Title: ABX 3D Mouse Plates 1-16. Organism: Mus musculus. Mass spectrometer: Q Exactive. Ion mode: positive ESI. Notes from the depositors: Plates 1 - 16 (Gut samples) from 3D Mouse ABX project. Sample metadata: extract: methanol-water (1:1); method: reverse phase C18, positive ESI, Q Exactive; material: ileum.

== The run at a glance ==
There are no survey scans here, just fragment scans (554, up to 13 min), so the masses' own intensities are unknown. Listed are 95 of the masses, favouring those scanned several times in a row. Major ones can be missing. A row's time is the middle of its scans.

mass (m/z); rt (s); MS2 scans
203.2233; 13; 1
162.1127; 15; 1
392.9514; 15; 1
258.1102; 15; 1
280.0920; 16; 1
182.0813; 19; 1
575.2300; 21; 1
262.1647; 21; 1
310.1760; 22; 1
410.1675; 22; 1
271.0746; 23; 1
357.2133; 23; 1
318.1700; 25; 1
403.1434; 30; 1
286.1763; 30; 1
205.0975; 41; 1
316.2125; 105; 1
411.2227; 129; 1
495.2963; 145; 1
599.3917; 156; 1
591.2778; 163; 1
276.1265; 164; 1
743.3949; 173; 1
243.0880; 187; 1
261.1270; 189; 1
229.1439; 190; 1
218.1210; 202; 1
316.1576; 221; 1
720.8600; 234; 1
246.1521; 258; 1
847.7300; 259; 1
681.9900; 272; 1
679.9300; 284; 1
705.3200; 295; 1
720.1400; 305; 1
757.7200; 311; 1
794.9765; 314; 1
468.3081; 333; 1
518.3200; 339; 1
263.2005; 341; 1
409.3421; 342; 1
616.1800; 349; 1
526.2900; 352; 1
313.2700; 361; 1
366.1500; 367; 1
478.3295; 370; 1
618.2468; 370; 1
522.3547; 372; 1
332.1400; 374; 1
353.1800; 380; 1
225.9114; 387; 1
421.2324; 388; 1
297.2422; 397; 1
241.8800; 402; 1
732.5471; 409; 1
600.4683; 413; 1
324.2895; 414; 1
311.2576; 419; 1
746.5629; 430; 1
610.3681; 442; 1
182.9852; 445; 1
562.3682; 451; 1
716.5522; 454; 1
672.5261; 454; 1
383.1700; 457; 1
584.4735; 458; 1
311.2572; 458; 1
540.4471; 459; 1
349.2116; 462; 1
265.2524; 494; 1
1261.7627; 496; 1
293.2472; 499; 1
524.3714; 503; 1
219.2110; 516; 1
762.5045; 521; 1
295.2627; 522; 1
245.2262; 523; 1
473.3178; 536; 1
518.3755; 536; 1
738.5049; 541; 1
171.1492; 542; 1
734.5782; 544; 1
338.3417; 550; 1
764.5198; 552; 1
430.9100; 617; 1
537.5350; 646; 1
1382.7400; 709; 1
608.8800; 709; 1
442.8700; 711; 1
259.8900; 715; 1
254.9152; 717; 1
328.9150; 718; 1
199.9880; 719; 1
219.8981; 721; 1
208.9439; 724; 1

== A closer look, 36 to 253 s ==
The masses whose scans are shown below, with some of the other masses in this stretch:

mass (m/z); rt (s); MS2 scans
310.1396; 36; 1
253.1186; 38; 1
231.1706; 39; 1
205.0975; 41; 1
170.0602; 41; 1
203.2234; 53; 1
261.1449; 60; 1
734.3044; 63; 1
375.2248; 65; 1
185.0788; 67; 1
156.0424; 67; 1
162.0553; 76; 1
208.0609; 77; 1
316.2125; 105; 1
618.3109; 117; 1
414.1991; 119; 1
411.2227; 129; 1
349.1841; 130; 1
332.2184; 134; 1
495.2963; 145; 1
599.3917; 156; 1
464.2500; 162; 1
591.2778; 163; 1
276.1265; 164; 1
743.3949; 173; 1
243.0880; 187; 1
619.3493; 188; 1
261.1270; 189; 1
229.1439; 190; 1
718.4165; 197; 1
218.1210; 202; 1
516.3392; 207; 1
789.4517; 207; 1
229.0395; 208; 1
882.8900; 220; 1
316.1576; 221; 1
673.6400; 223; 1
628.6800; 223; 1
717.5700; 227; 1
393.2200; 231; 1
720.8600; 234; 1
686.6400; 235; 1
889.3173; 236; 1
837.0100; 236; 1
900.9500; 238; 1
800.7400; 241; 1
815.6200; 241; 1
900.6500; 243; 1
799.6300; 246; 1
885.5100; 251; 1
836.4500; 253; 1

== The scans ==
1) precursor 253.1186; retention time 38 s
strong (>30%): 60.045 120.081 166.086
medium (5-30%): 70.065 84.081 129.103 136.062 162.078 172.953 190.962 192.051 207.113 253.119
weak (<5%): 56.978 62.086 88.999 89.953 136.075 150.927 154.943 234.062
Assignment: [M+H]+ of C12H16N2O4. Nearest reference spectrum Ser-phe, NC(CO)C(=O)NC(Cc1ccccc1)C(=O)O; the fit is partial, so an isomer is as likely.
Assigned peaks: 60.045 C2H6NO+; 70.065 C4H8N+; 84.081 C5H10N+; 120.081 C8H10N+; 129.103 C6H13N2O+; 136.075 C8H10NO+; 166.086 C9H12NO2+ loss of C3H5NO2; 207.113 C11H15N2O2+ loss of CH2O2; 253.119 precursor

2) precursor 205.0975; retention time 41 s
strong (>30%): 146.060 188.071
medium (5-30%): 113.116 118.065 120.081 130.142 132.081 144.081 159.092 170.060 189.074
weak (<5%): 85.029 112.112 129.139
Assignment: [M+H]+, C11H12N2O2, NC(Cc1c[nH]c2ccccc12)C(=O)O, Tryptophan [level 2] Alternative with the same formula: O=C(O)CNCc1c[nH]c2ccccc12.
Assigned peaks: 118.065 C8H8N+ loss of C3H5NO2; 132.081 C9H10N+ loss of C2H3NO2; 144.081 C10H10N+ loss of CH3NO2; 146.060 C9H8NO+ loss of C2H5NO; 159.092 C10H11N2+ loss of CH2O2; 170.060 C11H8NO+ loss of H2O + NH3; 188.071 C11H10NO2+ loss of NH3

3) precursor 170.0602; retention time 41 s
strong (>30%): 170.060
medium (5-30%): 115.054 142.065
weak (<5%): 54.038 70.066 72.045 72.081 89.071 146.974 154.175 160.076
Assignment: Composition C11H8NO+; not identified further.
Assigned peaks: 115.054 C9H7+ loss of C2HNO; 142.065 C10H8N+ loss of CO; 170.060 precursor
Chance of each structure for C11H9NO2 [M+H-H2O]+: Indoleacrylic acid, O=C(O)C=Cc1c[nH]c2ccccc12, p=0.49; 3-amino-2-naphthoic acid, Nc1cc2ccccc2cc1C(=O)O, p=0.09; none of these, p=0.42

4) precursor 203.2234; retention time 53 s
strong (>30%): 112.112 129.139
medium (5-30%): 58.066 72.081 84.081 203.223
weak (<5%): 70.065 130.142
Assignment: Spermine, C10H26N4, [M+H]+, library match (level 2). SMILES NCCCNCCCCNCCCN Stereochemistry is not determined.
Assigned peaks: 58.066 C3H8N+; 72.081 C4H10N+; 84.081 C5H10N+; 129.139 C7H17N2+ (*CCCCNCCCN); 203.223 precursor

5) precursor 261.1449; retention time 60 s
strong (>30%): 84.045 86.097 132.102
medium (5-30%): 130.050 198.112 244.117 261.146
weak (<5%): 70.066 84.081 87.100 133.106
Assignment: [M+H]+, C11H20N2O5, CC(C)CC(N=C(O)CCC(N)C(=O)O)C(=O)O, gamma-Glutamylleucine [level 2] No standard was run, so an isomer is possible.
Assigned peaks: 84.045 C4H6NO+; 86.097 C5H12N+; 130.050 C5H8NO3+; 132.102 C6H14NO2+; 198.112 C10H16NO3+ loss of CH5NO2; 244.117 C11H18NO5+ loss of NH3; 261.146 precursor

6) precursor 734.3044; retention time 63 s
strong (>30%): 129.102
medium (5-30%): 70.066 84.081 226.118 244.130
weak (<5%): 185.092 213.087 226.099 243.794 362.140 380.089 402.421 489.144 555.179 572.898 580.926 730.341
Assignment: C29H48N7O13S+; most likely C29H47N7O13S as [M+H]+. No structure assigned.
Assigned peaks: 70.066 C4H8N+; 84.081 C5H10N+; 129.102 C6H13N2O+
Chance of each structure for C29H47N7O13S [M+H]+: CSCCC(NC(=O)C(CC(=O)O)NC(=O)C1CCCN1C(=O)C(CCC(=O)O)NC(=O)C(CCCCN)NC(=O)C(N)CC(=O)O)C(=O)O (in silico), p=0.10; CSCCC(NC(=O)C(CC(=O)O)NC(=O)C1CCCN1C(=O)C(CCC(=O)O)NC(=O)C(CC(=O)O)NC(=O)C(N)CCCCN)C(=O)O (in silico), p=0.04; none of these, p=0.86

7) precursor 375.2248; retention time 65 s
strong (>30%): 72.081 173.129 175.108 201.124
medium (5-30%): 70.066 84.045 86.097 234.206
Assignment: C16H31N4O6+; most likely C16H30N4O6 as [M+H]+. No structure assigned.
Assigned peaks: 70.066 C4H8N+; 72.081 C4H10N+; 84.045 C4H6NO+; 86.097 C5H12N+; 173.129 C8H17N2O2+; 175.108 C7H15N2O3+; 201.124 C9H17N2O3+
Chance of each structure for C16H30N4O6 [M+H]+: CCC(C)C(NC(=O)C(N)CO)C(=O)NC(C(=O)NCC(=O)O)C(C)C (in silico), p=0.07; CC(C)CC(NC(=O)C(N)CO)C(=O)NC(C(=O)NCC(=O)O)C(C)C (in silico), p=0.05; none of these, p=0.88

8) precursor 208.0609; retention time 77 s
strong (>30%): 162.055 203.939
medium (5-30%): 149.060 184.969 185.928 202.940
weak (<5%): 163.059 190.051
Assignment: C10H10NO4+; most likely C10H9NO4 as [M+H]+. No structure assigned.
Assigned peaks: 149.060 C9H9O2+ loss of CHNO2; 162.055 C9H8NO2+ loss of CH2O2; 190.051 C10H8NO3+ loss of H2O

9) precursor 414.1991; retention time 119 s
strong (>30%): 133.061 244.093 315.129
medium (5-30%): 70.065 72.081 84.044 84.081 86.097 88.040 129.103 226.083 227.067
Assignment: Low-mass fragments fit 129.103 C6H13N2O+, 88.040 C3H6NO2+, 86.097 C5H12N+, 84.081 C5H10N+, 84.044 C4H6NO+, 72.081 C4H10N+, 70.065 C4H8N+. Often a marker: 70.065 (proline immonium); isomers are possible. Ranked ion formulas (unconfirmed): C17H28N5O7+ 0.12.

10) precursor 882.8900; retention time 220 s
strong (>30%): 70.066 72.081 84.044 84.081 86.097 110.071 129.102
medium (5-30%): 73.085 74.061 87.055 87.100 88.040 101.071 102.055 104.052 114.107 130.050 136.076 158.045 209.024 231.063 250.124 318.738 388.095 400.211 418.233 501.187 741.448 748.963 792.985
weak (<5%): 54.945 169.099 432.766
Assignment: Low-mass fragments fit 130.050 C5H8NO3+, 129.102 C6H13N2O+, 110.071 C5H8N3+, 102.055 C4H8NO2+, 101.071 C4H9N2O+, 88.040 C3H6NO2+, 87.055 C3H7N2O+, 86.097 C5H12N+, 84.081 C5H10N+, 84.044 C4H6NO+, 74.061 C3H8NO+, 72.081 C4H10N+, 70.066 C4H8N+. Often a marker: 110.071 (histidine immonium), 86.097 (leucine or isoleucine immonium), 84.081 (lysine or pipecolate immonium); isomers are possible.

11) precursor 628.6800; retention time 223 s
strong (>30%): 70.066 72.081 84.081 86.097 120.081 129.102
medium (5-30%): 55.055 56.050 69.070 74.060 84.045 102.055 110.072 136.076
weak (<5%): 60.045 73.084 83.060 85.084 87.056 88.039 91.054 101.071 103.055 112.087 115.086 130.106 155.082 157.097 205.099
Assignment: Low-mass fragments fit 136.076 C8H10NO+, 129.102 C6H13N2O+, 120.081 C8H10N+, 102.055 C4H8NO2+, 86.097 C5H12N+, 84.081 C5H10N+, 84.045 C4H6NO+, 74.060 C3H8NO+, 72.081 C4H10N+, 70.066 C4H8N+, 69.070 C5H9+, 56.050 C3H6N+, 55.055 C4H7+. Often a marker: 120.081 (phenylalanine immonium), 86.097 (leucine or isoleucine immonium), 84.081 (lysine or pipecolate immonium); isomers are possible.

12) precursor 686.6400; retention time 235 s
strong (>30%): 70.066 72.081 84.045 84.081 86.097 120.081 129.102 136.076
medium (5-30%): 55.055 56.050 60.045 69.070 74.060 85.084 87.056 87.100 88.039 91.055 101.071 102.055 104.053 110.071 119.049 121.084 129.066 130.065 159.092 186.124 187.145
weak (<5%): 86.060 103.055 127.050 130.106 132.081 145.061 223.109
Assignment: Low-mass fragments fit 159.092 C10H11N2+, 136.076 C8H10NO+, 130.065 C9H8N+, 129.102 C6H13N2O+, 129.066 C5H9N2O2+, 120.081 C8H10N+, 110.071 C5H8N3+, 102.055 C4H8NO2+, 101.071 C4H9N2O+, 91.055 C7H7+, 88.039 C3H6NO2+, 87.056 C3H7N2O+, 86.097 C5H12N+, 84.081 C5H10N+, 84.045 C4H6NO+, 74.060 C3H8NO+, 72.081 C4H10N+, 70.066 C4H8N+, 69.070 C5H9+, 60.045 C2H6NO+, 56.050 C3H6N+, 55.055 C4H7+. Often a marker: 136.076 (tyrosine immonium), 120.081 (phenylalanine immonium), 110.071 (histidine immonium); isomers are possible.

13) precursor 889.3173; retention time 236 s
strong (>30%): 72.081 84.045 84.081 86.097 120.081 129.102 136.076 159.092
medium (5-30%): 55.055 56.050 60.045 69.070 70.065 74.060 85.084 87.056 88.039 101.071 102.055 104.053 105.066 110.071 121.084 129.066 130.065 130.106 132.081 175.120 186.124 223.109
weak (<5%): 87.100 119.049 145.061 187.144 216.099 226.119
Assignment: Low-mass fragments fit 159.092 C10H11N2+, 136.076 C8H10NO+, 132.081 C9H10N+, 130.065 C9H8N+, 129.102 C6H13N2O+, 129.066 C5H9N2O2+, 120.081 C8H10N+, 110.071 C5H8N3+, 105.066 C3H9N2O2+, 102.055 C4H8NO2+, 101.071 C4H9N2O+, 88.039 C3H6NO2+, 87.056 C3H7N2O+, 86.097 C5H12N+, 84.081 C5H10N+, 84.045 C4H6NO+, 74.060 C3H8NO+, 72.081 C4H10N+, 70.065 C4H8N+, 69.070 C5H9+, 60.045 C2H6NO+, 56.050 C3H6N+, 55.055 C4H7+. Often a marker: 159.092 (tryptophan immonium), 136.076 (tyrosine immonium), 130.065 (indole methylene); isomers are possible.

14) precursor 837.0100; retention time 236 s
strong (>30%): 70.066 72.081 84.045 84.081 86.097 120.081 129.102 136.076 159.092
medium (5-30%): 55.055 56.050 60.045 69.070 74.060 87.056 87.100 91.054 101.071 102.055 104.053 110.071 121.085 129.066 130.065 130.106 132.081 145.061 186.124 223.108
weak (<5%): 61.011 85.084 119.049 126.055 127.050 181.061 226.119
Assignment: Low-mass fragments fit 159.092 C10H11N2+, 145.061 C5H9N2O3+, 136.076 C8H10NO+, 132.081 C9H10N+, 130.065 C9H8N+, 129.102 C6H13N2O+, 129.066 C5H9N2O2+, 120.081 C8H10N+, 110.071 C5H8N3+, 102.055 C4H8NO2+, 101.071 C4H9N2O+, 91.054 C7H7+, 87.056 C3H7N2O+, 86.097 C5H12N+, 84.081 C5H10N+, 84.045 C4H6NO+, 74.060 C3H8NO+, 72.081 C4H10N+, 70.066 C4H8N+, 69.070 C5H9+, 60.045 C2H6NO+, 56.050 C3H6N+, 55.055 C4H7+. Often a marker: 159.092 (tryptophan immonium), 136.076 (tyrosine immonium), 130.065 (indole methylene); isomers are possible.

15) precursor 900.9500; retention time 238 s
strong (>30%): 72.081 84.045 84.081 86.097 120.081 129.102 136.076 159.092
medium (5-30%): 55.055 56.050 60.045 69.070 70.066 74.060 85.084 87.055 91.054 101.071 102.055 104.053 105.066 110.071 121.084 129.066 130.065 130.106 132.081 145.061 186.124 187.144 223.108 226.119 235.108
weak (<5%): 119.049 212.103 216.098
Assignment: Low-mass fragments fit 159.092 C10H11N2+, 145.061 C5H9N2O3+, 136.076 C8H10NO+, 132.081 C9H10N+, 130.065 C9H8N+, 129.102 C6H13N2O+, 129.066 C5H9N2O2+, 120.081 C8H10N+, 110.071 C5H8N3+, 105.066 C3H9N2O2+, 102.055 C4H8NO2+, 101.071 C4H9N2O+, 91.054 C7H7+, 87.055 C3H7N2O+, 86.097 C5H12N+, 84.081 C5H10N+, 84.045 C4H6NO+, 74.060 C3H8NO+, 72.081 C4H10N+, 70.066 C4H8N+, 69.070 C5H9+, 60.045 C2H6NO+, 56.050 C3H6N+, 55.055 C4H7+. Often a marker: 159.092 (tryptophan immonium), 136.076 (tyrosine immonium), 130.065 (indole methylene); isomers are possible.

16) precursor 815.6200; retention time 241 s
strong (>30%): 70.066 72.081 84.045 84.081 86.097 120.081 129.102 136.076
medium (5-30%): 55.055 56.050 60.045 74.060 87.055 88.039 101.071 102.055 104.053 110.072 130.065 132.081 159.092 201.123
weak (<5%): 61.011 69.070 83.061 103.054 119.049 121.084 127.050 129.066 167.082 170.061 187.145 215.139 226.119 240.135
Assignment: Low-mass fragments fit 159.092 C10H11N2+, 136.076 C8H10NO+, 132.081 C9H10N+, 130.065 C9H8N+, 129.102 C6H13N2O+, 120.081 C8H10N+, 102.055 C4H8NO2+, 101.071 C4H9N2O+, 88.039 C3H6NO2+, 87.055 C3H7N2O+, 86.097 C5H12N+, 84.081 C5H10N+, 84.045 C4H6NO+, 74.060 C3H8NO+, 72.081 C4H10N+, 70.066 C4H8N+, 60.045 C2H6NO+, 56.050 C3H6N+, 55.055 C4H7+. Often a marker: 159.092 (tryptophan immonium), 136.076 (tyrosine immonium), 130.065 (indole methylene); isomers are possible.

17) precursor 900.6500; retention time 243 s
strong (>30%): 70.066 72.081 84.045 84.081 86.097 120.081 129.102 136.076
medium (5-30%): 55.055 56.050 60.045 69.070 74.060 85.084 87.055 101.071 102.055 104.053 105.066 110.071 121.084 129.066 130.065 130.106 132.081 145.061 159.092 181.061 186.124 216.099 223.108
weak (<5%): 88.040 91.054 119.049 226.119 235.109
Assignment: Low-mass fragments fit 159.092 C10H11N2+, 145.061 C5H9N2O3+, 136.076 C8H10NO+, 132.081 C9H10N+, 130.065 C9H8N+, 129.102 C6H13N2O+, 129.066 C5H9N2O2+, 120.081 C8H10N+, 110.071 C5H8N3+, 105.066 C3H9N2O2+, 102.055 C4H8NO2+, 101.071 C4H9N2O+, 87.055 C3H7N2O+, 86.097 C5H12N+, 84.081 C5H10N+, 84.045 C4H6NO+, 74.060 C3H8NO+, 72.081 C4H10N+, 70.066 C4H8N+, 69.070 C5H9+, 60.045 C2H6NO+, 56.050 C3H6N+, 55.055 C4H7+. Often a marker: 159.092 (tryptophan immonium), 136.076 (tyrosine immonium), 130.065 (indole methylene); isomers are possible.

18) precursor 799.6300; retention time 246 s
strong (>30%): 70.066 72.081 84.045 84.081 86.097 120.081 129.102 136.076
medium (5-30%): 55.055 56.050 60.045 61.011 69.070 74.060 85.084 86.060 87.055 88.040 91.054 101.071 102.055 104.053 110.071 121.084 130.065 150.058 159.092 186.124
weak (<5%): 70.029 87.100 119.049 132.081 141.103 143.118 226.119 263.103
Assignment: Low-mass fragments fit 159.092 C10H11N2+, 136.076 C8H10NO+, 130.065 C9H8N+, 129.102 C6H13N2O+, 120.081 C8H10N+, 110.071 C5H8N3+, 102.055 C4H8NO2+, 101.071 C4H9N2O+, 91.054 C7H7+, 88.040 C3H6NO2+, 87.055 C3H7N2O+, 86.097 C5H12N+, 86.060 C4H8NO+, 84.081 C5H10N+, 84.045 C4H6NO+, 74.060 C3H8NO+, 72.081 C4H10N+, 70.066 C4H8N+, 69.070 C5H9+, 60.045 C2H6NO+, 56.050 C3H6N+, 55.055 C4H7+. Often a marker: 159.092 (tryptophan immonium), 136.076 (tyrosine immonium), 120.081 (phenylalanine immonium); isomers are possible.

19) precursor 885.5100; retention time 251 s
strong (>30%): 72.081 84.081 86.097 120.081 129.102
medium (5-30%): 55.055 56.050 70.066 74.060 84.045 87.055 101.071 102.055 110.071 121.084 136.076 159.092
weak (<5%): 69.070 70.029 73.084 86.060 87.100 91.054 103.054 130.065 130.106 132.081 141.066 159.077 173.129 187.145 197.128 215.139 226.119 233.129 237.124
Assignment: Ion formula probably C42H70N8NaO11+. This ion alone may not settle the call.
Assigned peaks: 55.055 C4H7+; 56.050 C3H6N+; 70.066 C4H8N+; 72.081 C4H10N+; 74.060 C3H8NO+; 84.045 C4H6NO+; 84.081 C5H10N+; 86.097 C5H12N+; 87.055 C3H7N2O+; 101.071 C4H9N2O+; 102.055 C4H8NO2+; 103.054 C8H7+; 110.071 C5H8N3+; 120.081 C8H10N+; 129.102 C6H13N2O+; 130.065 C9H8N+; 136.076 C8H10NO+; 159.092 C10H11N2+; 237.124 C12H17N2O3+

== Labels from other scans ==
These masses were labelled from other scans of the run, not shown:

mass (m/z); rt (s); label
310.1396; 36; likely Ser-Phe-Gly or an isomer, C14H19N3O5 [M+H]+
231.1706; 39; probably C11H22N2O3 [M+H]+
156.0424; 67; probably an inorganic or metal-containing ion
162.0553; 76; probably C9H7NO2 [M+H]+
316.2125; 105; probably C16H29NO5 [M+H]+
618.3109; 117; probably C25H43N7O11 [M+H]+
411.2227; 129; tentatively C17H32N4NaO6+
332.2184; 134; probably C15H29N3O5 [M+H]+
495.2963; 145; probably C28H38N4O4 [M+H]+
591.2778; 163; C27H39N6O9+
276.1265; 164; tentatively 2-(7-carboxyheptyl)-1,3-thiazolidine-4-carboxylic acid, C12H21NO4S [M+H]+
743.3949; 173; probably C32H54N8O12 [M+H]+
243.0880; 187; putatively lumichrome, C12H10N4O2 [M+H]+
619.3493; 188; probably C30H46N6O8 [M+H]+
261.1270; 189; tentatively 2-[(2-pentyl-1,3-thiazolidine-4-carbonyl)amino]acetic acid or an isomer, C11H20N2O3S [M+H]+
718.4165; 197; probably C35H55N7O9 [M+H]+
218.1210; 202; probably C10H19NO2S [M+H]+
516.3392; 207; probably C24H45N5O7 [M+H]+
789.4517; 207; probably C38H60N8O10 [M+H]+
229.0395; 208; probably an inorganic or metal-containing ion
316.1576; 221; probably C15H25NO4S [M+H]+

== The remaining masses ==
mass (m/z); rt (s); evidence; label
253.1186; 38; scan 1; tentatively Ser-phe or an isomer, C12H16N2O4 [M+H]+
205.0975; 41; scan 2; putatively Tryptophan or an isomer, C11H12N2O2 [M+H]+
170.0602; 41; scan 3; C11H8NO+
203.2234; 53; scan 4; putatively Spermine, C10H26N4 [M+H]+
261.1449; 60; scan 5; putatively gamma-Glutamylleucine or an isomer, C11H20N2O5 [M+H]+
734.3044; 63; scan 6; probably C29H47N7O13S [M+H]+
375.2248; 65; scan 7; probably C16H30N4O6 [M+H]+
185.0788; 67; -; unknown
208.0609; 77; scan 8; probably C10H9NO4 [M+H]+
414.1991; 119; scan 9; unknown
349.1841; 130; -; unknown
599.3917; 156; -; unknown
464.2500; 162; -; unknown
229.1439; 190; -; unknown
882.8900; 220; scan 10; unknown
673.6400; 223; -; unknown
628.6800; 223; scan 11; unknown
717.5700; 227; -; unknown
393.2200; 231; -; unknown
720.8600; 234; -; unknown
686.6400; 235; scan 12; unknown
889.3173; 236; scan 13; unknown
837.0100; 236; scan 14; unknown
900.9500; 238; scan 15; unknown
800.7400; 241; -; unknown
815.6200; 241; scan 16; unknown
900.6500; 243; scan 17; unknown
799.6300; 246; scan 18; unknown
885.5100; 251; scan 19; tentatively C42H70N8NaO11+
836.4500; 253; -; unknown